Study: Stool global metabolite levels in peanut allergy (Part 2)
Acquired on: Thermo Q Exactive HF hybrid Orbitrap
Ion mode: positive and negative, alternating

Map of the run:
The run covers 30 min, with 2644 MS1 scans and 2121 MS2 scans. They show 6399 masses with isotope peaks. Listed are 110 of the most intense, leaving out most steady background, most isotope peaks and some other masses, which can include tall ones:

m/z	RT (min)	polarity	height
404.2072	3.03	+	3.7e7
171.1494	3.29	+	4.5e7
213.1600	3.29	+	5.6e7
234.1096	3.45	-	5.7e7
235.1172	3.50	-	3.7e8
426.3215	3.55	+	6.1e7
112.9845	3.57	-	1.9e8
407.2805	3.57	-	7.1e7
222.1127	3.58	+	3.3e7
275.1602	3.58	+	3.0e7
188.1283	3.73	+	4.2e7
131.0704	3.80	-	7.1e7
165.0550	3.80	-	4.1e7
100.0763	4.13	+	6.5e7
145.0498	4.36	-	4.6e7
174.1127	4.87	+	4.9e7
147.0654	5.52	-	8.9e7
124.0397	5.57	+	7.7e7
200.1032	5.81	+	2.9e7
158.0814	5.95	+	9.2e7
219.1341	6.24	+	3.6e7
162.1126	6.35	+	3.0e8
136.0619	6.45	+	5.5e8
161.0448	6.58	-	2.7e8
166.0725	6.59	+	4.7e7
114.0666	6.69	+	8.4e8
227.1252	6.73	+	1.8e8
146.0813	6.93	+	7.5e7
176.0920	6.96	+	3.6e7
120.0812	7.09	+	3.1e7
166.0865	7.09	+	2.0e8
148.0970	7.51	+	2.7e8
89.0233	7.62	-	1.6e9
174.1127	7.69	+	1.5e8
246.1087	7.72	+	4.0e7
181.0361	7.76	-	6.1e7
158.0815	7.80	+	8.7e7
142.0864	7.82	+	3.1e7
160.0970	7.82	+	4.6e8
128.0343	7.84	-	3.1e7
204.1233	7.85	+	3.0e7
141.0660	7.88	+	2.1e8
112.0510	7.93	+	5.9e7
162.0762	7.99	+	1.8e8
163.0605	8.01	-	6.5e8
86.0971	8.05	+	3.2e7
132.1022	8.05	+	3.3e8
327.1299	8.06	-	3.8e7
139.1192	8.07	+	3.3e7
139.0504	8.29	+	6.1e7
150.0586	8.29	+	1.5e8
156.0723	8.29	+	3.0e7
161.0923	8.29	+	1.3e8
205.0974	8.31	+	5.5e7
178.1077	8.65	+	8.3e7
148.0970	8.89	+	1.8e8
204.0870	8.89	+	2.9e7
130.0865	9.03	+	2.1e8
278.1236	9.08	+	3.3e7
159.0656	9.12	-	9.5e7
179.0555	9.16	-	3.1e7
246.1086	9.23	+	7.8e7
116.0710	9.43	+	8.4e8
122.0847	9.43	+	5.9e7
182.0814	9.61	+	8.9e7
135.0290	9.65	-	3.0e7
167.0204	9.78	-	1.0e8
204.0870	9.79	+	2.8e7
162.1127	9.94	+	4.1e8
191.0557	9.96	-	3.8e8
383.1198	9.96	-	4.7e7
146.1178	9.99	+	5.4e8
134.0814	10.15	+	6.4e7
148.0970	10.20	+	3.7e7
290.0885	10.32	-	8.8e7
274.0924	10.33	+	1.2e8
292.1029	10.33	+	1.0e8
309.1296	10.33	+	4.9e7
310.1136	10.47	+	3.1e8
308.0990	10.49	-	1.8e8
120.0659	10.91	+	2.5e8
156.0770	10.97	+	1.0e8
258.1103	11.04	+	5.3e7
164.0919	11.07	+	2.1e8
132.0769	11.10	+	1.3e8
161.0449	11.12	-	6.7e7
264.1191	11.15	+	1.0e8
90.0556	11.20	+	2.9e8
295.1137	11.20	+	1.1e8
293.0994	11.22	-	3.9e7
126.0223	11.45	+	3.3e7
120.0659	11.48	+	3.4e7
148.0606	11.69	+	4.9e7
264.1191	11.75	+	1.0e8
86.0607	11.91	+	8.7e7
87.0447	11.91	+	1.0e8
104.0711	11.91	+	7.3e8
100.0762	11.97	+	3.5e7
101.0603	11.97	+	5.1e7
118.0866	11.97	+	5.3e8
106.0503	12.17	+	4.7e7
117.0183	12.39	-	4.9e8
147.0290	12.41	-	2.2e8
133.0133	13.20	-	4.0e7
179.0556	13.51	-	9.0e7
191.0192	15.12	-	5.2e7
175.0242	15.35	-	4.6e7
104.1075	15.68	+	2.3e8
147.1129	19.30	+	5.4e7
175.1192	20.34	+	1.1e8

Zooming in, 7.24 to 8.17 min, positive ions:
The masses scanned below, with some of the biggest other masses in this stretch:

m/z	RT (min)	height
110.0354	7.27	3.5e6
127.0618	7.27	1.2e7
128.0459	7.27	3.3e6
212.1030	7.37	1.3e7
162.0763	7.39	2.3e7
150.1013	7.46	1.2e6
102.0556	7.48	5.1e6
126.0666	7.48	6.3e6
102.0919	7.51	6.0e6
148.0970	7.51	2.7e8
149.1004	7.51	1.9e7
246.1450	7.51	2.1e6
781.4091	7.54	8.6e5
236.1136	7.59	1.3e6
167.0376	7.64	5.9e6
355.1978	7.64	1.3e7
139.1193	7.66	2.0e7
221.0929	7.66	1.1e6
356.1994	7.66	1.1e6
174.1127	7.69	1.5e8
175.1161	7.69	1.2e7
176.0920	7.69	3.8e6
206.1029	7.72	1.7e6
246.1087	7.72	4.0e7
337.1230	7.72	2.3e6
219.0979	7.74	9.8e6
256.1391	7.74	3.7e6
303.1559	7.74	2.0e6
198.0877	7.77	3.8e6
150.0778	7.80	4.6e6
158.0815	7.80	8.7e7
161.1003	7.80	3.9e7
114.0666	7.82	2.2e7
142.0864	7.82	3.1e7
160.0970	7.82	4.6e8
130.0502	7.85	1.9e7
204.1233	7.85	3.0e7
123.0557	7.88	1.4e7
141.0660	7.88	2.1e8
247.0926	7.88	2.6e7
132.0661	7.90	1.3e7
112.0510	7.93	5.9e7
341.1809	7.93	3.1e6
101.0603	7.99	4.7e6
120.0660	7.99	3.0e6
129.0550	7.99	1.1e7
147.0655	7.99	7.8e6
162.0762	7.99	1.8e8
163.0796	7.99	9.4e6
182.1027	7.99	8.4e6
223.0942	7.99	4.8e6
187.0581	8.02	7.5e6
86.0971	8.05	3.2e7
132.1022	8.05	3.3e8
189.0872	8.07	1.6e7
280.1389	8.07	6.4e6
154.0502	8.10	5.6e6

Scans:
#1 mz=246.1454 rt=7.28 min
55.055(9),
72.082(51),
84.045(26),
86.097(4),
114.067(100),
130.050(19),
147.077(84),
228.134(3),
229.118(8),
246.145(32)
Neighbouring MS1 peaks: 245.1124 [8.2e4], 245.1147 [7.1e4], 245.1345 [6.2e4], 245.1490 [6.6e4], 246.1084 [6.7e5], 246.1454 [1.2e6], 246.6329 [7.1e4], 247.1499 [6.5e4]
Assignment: [M+H]+ of C10H19N3O4; a weak lead is H-Val-Gln-OH, CC(C)C(N)C(=O)NC(CCC(N)=O)C(=O)O or something close to it. Likely class: Carboxylic acids and derivatives.
Peak formulas, by exact mass:
246.145 C10H20N3O4+ (precursor)
229.118 C10H17N2O4+ (loss of NH3)
147.077 C5H11N2O3+ (loss of C5H9NO)
130.050 C5H8NO3+
114.067 C4H8N3O+
86.097 C5H12N+
84.045 C4H6NO+
72.082 C4H10N+
55.055 C4H7+

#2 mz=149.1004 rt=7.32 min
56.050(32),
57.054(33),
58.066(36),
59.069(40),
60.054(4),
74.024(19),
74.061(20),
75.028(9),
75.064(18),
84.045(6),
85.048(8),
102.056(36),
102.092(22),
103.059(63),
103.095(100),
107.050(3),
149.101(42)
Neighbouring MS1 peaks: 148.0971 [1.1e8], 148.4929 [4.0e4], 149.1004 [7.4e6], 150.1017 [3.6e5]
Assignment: Composition C6H14NO3+; not identified further. What was isolated is the M+1 isotope of that ion.

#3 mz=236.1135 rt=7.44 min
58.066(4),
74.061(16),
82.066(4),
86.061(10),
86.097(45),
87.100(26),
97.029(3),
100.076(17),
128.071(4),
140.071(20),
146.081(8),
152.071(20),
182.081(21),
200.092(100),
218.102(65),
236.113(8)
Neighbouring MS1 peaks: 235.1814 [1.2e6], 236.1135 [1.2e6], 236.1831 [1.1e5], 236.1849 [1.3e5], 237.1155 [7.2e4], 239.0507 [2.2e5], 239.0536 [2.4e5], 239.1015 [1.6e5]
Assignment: Ion C9H18NO6+, likely [M+H]+ of C9H17NO6; structure open. Likely class: Organooxygen compounds.
Structure candidates for C9H17NO6 [M+H]+, most likely first:
CC(=O)CNC(C=O)C(O)C(O)C(O)CO (44%)
CC(=O)N(C)C(C=O)C(O)C(O)C(O)CO (22%)
CC(C=O)NC(C=O)C(O)C(O)C(O)CO (7%)
CCC(=O)NC(C=O)C(O)C(O)C(O)CO (3%)
other (24%)
Peak formulas, by exact mass:
236.113 C9H18NO6+ (precursor)
218.102 C9H16NO5+ (loss of H2O)
200.092 C9H14NO4+ (loss of 2 H2O)
182.081 C9H12NO3+ (loss of 3 H2O)
152.071 C8H10NO2+
146.081 C6H12NO3+ (loss of C3H6O3)
140.071 C7H10NO2+
100.076 C5H10NO+
86.097 C5H12N+
86.061 C4H8NO+
74.061 C3H8NO+

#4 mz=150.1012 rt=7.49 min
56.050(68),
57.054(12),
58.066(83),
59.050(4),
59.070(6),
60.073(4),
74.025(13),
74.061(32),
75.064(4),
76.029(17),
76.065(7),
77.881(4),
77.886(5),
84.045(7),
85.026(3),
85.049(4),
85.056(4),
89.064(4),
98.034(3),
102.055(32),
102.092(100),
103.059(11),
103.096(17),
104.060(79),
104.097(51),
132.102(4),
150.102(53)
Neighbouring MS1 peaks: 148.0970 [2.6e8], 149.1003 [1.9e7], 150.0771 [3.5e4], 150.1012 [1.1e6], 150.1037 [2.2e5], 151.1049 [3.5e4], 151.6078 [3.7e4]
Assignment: Neutral losses: CH2O2 to 104.097, C2H6O to 104.060. Low-mass fragments fit 102.092 C5H12NO+, 74.061 C3H8NO+, 58.066 C3H8N+, 56.050 C3H6N+. No formula scored well. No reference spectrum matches.

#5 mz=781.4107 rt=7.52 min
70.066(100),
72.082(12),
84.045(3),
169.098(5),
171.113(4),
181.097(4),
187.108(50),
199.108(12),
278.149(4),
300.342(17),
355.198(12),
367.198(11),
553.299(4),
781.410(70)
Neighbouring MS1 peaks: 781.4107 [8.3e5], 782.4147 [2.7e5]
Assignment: Best ion formula, uncertain: C35H57N8O12+.
Peak formulas, by exact mass:
781.410 C35H57N8O12+ (precursor)
199.108 C9H15N2O3+
187.108 C8H15N2O3+
169.098 C8H13N2O2+
72.082 C4H10N+
70.066 C4H8N+

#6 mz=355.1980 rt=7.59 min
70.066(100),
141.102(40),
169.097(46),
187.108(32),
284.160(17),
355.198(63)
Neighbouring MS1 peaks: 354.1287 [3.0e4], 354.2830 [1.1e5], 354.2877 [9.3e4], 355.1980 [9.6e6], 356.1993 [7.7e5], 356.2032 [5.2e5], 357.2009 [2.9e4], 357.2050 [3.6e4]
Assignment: Ion C16H27N4O5+, likely [M+H]+ of C16H26N4O5; structure open. Likely class: Polypeptides.
Structure candidates for C16H26N4O5 [M+H]+, most likely first:
CC(N)C(=O)N1CCCC1C(=O)N1CCCC1C(=O)NC(C)C(=O)O (in silico) (21%)
other (79%)
Peak formulas, by exact mass:
355.198 C16H27N4O5+ (precursor)
284.160 C13H22N3O4+ (loss of C3H5NO)
187.108 C8H15N2O3+
169.097 C8H13N2O2+
141.102 C7H13N2O+
70.066 C4H8N+

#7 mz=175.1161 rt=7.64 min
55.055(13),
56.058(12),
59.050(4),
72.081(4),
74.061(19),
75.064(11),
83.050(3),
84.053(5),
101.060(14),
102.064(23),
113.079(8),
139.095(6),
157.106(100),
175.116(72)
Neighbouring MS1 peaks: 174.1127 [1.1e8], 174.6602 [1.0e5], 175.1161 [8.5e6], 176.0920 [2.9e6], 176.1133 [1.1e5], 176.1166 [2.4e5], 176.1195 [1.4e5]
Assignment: Neutral losses: H2O to 157.106. Low-mass fragments fit 55.055 C4H7+. No formula scored well. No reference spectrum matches.

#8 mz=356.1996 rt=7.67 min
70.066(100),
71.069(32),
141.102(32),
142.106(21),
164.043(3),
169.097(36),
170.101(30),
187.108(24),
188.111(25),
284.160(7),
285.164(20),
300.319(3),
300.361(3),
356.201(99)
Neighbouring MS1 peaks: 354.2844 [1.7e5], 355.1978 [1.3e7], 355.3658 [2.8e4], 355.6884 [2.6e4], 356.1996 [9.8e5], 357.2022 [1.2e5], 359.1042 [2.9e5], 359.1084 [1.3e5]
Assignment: Ion C16H27N4O5+, likely [M+H]+ of C16H26N4O5; structure open. Likely class: Polypeptides. What was isolated is the M+1 isotope of that ion.

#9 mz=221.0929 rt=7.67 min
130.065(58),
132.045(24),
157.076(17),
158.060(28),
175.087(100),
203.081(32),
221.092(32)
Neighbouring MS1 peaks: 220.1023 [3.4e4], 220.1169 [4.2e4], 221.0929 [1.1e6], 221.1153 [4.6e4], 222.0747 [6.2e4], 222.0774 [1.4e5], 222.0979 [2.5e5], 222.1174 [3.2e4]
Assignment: [M+H]+ of C11H12N2O3; best candidate, uncertain: Oxindolylalanine, NC(CC1C(=O)Nc2ccccc21)C(=O)O.
Structure candidates for C11H12N2O3 [M+H]+, most likely first:
Oxindolylalanine, NC(CC1C(=O)Nc2ccccc21)C(=O)O (63%)
O=C(O)C1CC2c3ccccc3NOC2N1 (4%)
2-(3-amino-2-oxo-3,4-dihydro-1H-quinolin-4-yl)acetic acid, NC1C(=O)Nc2ccccc2C1CC(=O)O (4%)
O=C(O)C1CC2(O)c3ccccc3NC2N1 (3%)
other (26%)
Peak formulas, by exact mass:
221.092 C11H13N2O3+ (precursor)
203.081 C11H11N2O2+ (loss of H2O)
175.087 C10H11N2O+ (loss of CH2O2)
158.060 C10H8NO+ (loss of CH5NO2)
157.076 C10H9N2+ (loss of CH2O2 + H2O)
132.045 C8H6NO+ (loss of C3H7NO2)
130.065 C9H8N+ (loss of C2H5NO3)

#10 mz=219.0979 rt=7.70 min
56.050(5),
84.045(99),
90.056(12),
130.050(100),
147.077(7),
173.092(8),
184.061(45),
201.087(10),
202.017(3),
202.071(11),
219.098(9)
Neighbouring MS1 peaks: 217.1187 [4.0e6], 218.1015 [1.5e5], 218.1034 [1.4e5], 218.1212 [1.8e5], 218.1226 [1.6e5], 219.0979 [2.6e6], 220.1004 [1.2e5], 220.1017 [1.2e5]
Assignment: Ion C8H15N2O5+, likely [M+H]+ of C8H14N2O5; structure open. Likely class: Carboxylic acids and derivatives.
Structure candidates for C8H14N2O5 [M+H]+, most likely first:
N-lactoylglutamine, CC(O)C(=O)NC(CCC(N)=O)C(=O)O (49%)
other (51%)
Peak formulas, by exact mass:
219.098 C8H15N2O5+ (precursor)
202.071 C8H12NO5+ (loss of NH3)
201.087 C8H13N2O4+ (loss of H2O)
184.061 C8H10NO4+ (loss of H2O + NH3)
173.092 C7H13N2O3+ (loss of CH2O2)
147.077 C5H11N2O3+ (loss of C3H4O2)
130.050 C5H8NO3+ (loss of C3H7NO2)
90.056 C3H8NO2+
84.045 C4H6NO+
56.050 C3H6N+

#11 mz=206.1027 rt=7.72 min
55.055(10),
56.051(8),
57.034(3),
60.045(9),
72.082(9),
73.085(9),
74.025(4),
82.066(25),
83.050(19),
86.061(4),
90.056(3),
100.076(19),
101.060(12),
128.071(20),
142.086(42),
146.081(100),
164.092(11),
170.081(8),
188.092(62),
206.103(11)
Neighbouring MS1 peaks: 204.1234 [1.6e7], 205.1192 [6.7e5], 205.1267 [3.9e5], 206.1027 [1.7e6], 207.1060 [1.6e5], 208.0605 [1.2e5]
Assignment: Ion C8H16NO5+, likely [M+H]+ of C8H15NO5; structure open. Likely class: Carboxylic acids and derivatives.
Peak formulas, by exact mass:
206.103 C8H16NO5+ (precursor)
188.092 C8H14NO4+ (loss of H2O)
170.081 C8H12NO3+ (loss of 2 H2O)
164.092 C6H14NO4+ (loss of C2H2O)
146.081 C6H12NO3+ (loss of C2H4O2)
142.086 C7H12NO2+ (loss of CH2O2 + H2O)
128.071 C6H10NO2+ (loss of C2H6O3)
101.060 C5H9O2+
100.076 C5H10NO+
83.050 C5H7O+
82.066 C5H8N+
72.082 C4H10N+
60.045 C2H6NO+
55.055 C4H7+

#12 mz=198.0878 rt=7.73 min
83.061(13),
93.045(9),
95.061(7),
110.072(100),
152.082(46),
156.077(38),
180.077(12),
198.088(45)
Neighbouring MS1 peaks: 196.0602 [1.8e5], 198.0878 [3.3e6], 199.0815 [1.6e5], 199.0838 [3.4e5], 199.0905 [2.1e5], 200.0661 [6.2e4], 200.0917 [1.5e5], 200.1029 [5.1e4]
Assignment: N-Acetylhistidine, C8H11N3O3, [M+H]+, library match (level 2). SMILES CC(=O)NC(Cc1cnc[nH]1)C(=O)O. (Organic acids and derivatives > Carboxylic acids and derivatives).
Peak formulas, by exact mass:
198.088 C8H12N3O3+ (precursor)
180.077 C8H10N3O2+ (loss of H2O)
156.077 C6H10N3O2+ (loss of C2H2O)
152.082 C7H10N3O+ (loss of CH2O2)
110.072 C5H8N3+ histidine immonium
95.061 C5H7N2+
93.045 C5H5N2+
83.061 C4H7N2+ (*Cc1cnc[nH]1)

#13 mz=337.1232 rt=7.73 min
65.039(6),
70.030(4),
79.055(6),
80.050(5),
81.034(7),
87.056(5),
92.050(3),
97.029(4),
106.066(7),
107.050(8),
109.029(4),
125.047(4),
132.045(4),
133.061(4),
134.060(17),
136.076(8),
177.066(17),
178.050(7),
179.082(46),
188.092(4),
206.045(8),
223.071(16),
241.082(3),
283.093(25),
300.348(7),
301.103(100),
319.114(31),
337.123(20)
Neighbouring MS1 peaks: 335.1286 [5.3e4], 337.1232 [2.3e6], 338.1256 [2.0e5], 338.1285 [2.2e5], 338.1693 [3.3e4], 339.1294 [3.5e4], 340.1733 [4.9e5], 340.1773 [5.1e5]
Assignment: Ion C12H21N2O9+, likely [M+H]+ of C12H20N2O9; structure open.
Peak formulas, by exact mass:
337.123 C12H21N2O9+ (precursor)
319.114 C12H19N2O8+ (loss of H2O)
301.103 C12H17N2O7+ (loss of 2 H2O)
283.093 C12H15N2O6+ (loss of 3 H2O)
223.071 C10H11N2O4+
206.045 C10H8NO4+
188.092 C8H14NO4+
179.082 C9H11N2O2+
178.050 C9H8NO3+
177.066 C9H9N2O2+
136.076 C8H10NO+
134.060 C8H8NO+
109.029 C6H5O2+
107.050 C7H7O+
106.066 C7H8N+
97.029 C5H5O2+
87.056 C3H7N2O+
81.034 C5H5O+
80.050 C5H6N+
79.055 C6H7+
70.030 C3H4NO+
65.039 C5H5+

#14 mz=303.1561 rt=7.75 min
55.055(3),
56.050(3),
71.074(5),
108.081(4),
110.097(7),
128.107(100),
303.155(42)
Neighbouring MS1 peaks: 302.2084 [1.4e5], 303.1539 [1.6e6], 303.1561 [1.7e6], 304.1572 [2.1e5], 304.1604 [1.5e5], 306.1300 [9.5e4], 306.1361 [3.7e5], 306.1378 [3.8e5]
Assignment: Ion C13H23N2O6+, likely [M+H]+ of C13H22N2O6; structure open. Likely class: Carboxylic acids and derivatives. This scan alone may not settle the call. The spectrum may be mixed.
Peak formulas, by exact mass:
303.155 C13H23N2O6+ (precursor)
128.107 C7H14NO+
110.097 C7H12N+
108.081 C7H10N+

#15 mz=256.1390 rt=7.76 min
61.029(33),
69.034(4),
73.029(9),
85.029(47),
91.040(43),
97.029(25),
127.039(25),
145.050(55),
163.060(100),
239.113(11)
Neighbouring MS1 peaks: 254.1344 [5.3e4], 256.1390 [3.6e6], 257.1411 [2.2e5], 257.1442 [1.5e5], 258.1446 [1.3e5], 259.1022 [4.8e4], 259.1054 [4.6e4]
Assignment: [M+NH4]+ of C9H18O7; a weak lead is 2-Hydroxypropyl beta-D-glucopyranoside, CC(O)COC1OC(CO)C(O)C(O)C1O or something close to it. Likely class: Organooxygen compounds.
Structure candidates for C9H18O7 [M+NH4]+, most likely first:
2-Hydroxypropyl beta-D-glucopyranoside, CC(O)COC1OC(CO)C(O)C(O)C1O (24%)
other (76%)
Peak formulas, by exact mass:
239.113 C9H19O7+ (loss of NH3)
163.060 C6H11O5+
145.050 C6H9O4+
127.039 C6H7O3+
97.029 C5H5O2+
91.040 C3H7O3+
85.029 C4H5O2+
73.029 C3H5O2+
69.034 C4H5O+
61.029 C2H5O2+

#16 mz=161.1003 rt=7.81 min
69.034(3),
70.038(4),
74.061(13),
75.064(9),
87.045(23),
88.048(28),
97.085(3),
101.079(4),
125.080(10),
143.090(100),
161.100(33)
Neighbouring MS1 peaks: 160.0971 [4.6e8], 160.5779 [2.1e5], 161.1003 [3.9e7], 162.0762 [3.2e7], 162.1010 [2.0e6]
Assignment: Composition C7H14NO3+; not identified further. What was isolated is the M+1 isotope of that ion.

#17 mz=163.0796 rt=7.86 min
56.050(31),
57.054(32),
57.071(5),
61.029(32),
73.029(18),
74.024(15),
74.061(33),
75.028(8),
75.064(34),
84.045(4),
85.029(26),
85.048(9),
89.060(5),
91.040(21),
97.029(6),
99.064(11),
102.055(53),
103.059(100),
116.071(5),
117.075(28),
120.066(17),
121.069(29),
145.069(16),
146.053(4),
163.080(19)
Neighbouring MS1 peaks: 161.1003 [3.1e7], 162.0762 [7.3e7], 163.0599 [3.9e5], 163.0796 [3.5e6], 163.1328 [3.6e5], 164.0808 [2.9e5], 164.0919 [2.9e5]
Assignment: Composition C6H12NO4+; not identified further. What was isolated is the M+1 isotope of that ion.

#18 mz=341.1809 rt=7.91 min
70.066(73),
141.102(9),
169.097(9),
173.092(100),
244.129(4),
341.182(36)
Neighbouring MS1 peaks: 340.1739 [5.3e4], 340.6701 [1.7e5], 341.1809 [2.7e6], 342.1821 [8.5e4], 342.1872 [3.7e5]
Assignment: Ion C15H25N4O5+, likely [M+H]+ of C15H24N4O5; structure open. Likely class: Polypeptides.
Structure candidates for C15H24N4O5 [M+H]+, most likely first:
CC(NC(=O)C1CCCN1)C(=O)N1CCCC1C(=O)NCC(=O)O (in silico) (21%)
other (79%)
Peak formulas, by exact mass:
341.182 C15H25N4O5+ (precursor)
173.092 C7H13N2O3+
169.097 C8H13N2O2+
141.102 C7H13N2O+
70.066 C4H8N+

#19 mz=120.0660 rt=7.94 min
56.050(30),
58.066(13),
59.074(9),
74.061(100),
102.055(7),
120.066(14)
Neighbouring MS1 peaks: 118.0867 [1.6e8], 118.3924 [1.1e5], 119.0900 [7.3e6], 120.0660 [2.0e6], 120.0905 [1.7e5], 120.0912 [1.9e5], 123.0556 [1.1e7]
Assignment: Ion C4H10NO3+, likely [M+H]+ of C4H9NO3; structure open. Likely class: Carboxylic acids and derivatives.
Peak formulas, by exact mass:
120.066 C4H10NO3+ (precursor)
102.055 C4H8NO2+ (loss of H2O)
74.061 C3H8NO+ (loss of CH2O2)
58.066 C3H8N+ (loss of CH2O3)
56.050 C3H6N+ (loss of CH2O2 + H2O)

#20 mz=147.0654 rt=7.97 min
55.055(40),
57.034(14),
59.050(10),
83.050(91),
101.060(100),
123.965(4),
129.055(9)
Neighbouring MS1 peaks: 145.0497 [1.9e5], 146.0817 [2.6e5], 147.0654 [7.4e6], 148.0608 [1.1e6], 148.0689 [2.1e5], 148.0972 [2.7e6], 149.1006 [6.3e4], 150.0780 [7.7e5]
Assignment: [M+H]+ of C6H10O4; best candidate, uncertain: adipic acid, O=C(O)CCCCC(=O)O.
Structure candidates for C6H10O4 [M+H]+, most likely first:
adipic acid, O=C(O)CCCCC(=O)O (51%)
2-Methylglutaric acid, CC(CCC(=O)O)C(=O)O (8%)
other (41%)
Peak formulas, by exact mass:
129.055 C6H9O3+ (loss of H2O)
101.060 C5H9O2+ (loss of CH2O2)
83.050 C5H7O+ (loss of CH2O2 + H2O)
59.050 C3H7O+ (loss of C3H4O3)
57.034 C3H5O+ (loss of C3H6O3)
55.055 C4H7+ (loss of C2H4O4)

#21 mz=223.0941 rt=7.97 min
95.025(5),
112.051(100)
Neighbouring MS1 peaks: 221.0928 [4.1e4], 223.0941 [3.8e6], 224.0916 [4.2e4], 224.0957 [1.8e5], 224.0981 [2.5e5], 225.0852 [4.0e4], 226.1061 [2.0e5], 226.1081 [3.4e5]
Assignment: Composition C8H11N6O2+; not identified further. Likely class: Diazines.
Peak formulas, by exact mass:
112.051 C4H6N3O+
95.025 C4H3N2O+

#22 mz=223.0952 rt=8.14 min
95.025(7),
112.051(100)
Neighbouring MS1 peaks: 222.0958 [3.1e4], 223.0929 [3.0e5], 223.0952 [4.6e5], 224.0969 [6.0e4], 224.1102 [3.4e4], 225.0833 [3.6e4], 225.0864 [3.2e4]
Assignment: Composition C8H11N6O2+; not identified further. Likely class: Diazines.
Peak formulas, by exact mass:
112.051 C4H6N3O+
95.025 C4H3N2O+

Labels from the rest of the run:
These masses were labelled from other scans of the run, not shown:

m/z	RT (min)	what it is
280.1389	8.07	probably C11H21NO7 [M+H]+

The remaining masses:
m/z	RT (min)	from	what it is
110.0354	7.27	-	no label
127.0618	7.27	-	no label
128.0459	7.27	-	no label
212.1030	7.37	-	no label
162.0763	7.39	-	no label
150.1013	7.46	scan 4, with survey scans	probably an isotope peak of 148.0970
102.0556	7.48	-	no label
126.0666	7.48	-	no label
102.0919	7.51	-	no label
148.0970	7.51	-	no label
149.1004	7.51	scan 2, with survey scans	probably an isotope peak of 148.0970
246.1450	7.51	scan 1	tentatively H-Val-Gln-OH or an isomer, C10H19N3O4 [M+H]+
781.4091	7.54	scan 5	tentatively C35H57N8O12+
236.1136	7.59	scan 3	probably C9H17NO6 [M+H]+
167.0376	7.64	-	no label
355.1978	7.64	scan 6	probably C16H26N4O5 [M+H]+
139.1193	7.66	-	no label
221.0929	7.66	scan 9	tentatively Oxindolylalanine, C11H12N2O3 [M+H]+
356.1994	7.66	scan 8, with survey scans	probably an isotope peak of 355.1978
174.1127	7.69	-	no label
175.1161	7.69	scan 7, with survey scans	probably an isotope peak of 174.1127
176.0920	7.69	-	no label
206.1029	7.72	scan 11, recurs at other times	probably C8H15NO5 [M+H]+ (perhaps background, or a peak's tail)
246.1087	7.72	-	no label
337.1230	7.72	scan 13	probably C12H20N2O9 [M+H]+
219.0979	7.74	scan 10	probably C8H14N2O5 [M+H]+
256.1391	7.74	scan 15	tentatively 2-Hydroxypropyl beta-D-glucopyranoside or an isomer, C9H18O7 [M+NH4]+
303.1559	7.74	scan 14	probably C13H22N2O6 [M+H]+ (the spectrum may be mixed)
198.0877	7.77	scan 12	putatively N-Acetylhistidine, C8H11N3O3 [M+H]+
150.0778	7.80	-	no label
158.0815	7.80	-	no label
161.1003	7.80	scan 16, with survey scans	probably an isotope peak of 160.0970
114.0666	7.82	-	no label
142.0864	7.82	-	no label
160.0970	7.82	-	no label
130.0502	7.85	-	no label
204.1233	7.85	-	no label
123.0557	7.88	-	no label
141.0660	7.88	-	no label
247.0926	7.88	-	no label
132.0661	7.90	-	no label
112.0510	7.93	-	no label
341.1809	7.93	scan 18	probably C15H24N4O5 [M+H]+
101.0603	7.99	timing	probably an in-source fragment of the molecule that gives 147.0655 (tentatively adipic acid)
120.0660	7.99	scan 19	probably C4H9NO3 [M+H]+
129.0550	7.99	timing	probably [M+H-H2O]+ of the molecule that gives 147.0655 (tentatively adipic acid)
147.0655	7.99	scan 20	tentatively adipic acid, C6H10O4 [M+H]+
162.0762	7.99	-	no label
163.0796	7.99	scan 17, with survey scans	probably an isotope peak of 162.0762
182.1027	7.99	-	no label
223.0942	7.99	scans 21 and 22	C8H11N6O2+
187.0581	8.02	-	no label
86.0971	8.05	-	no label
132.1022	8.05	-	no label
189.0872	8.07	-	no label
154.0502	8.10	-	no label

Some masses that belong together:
- At 7.99 min, 3 masses probably come from one molecule, tentatively adipic acid (C6H10O4): 147.0655 [M+H]+, 129.0550 [M+H-H2O]+ and 101.0603 fragment.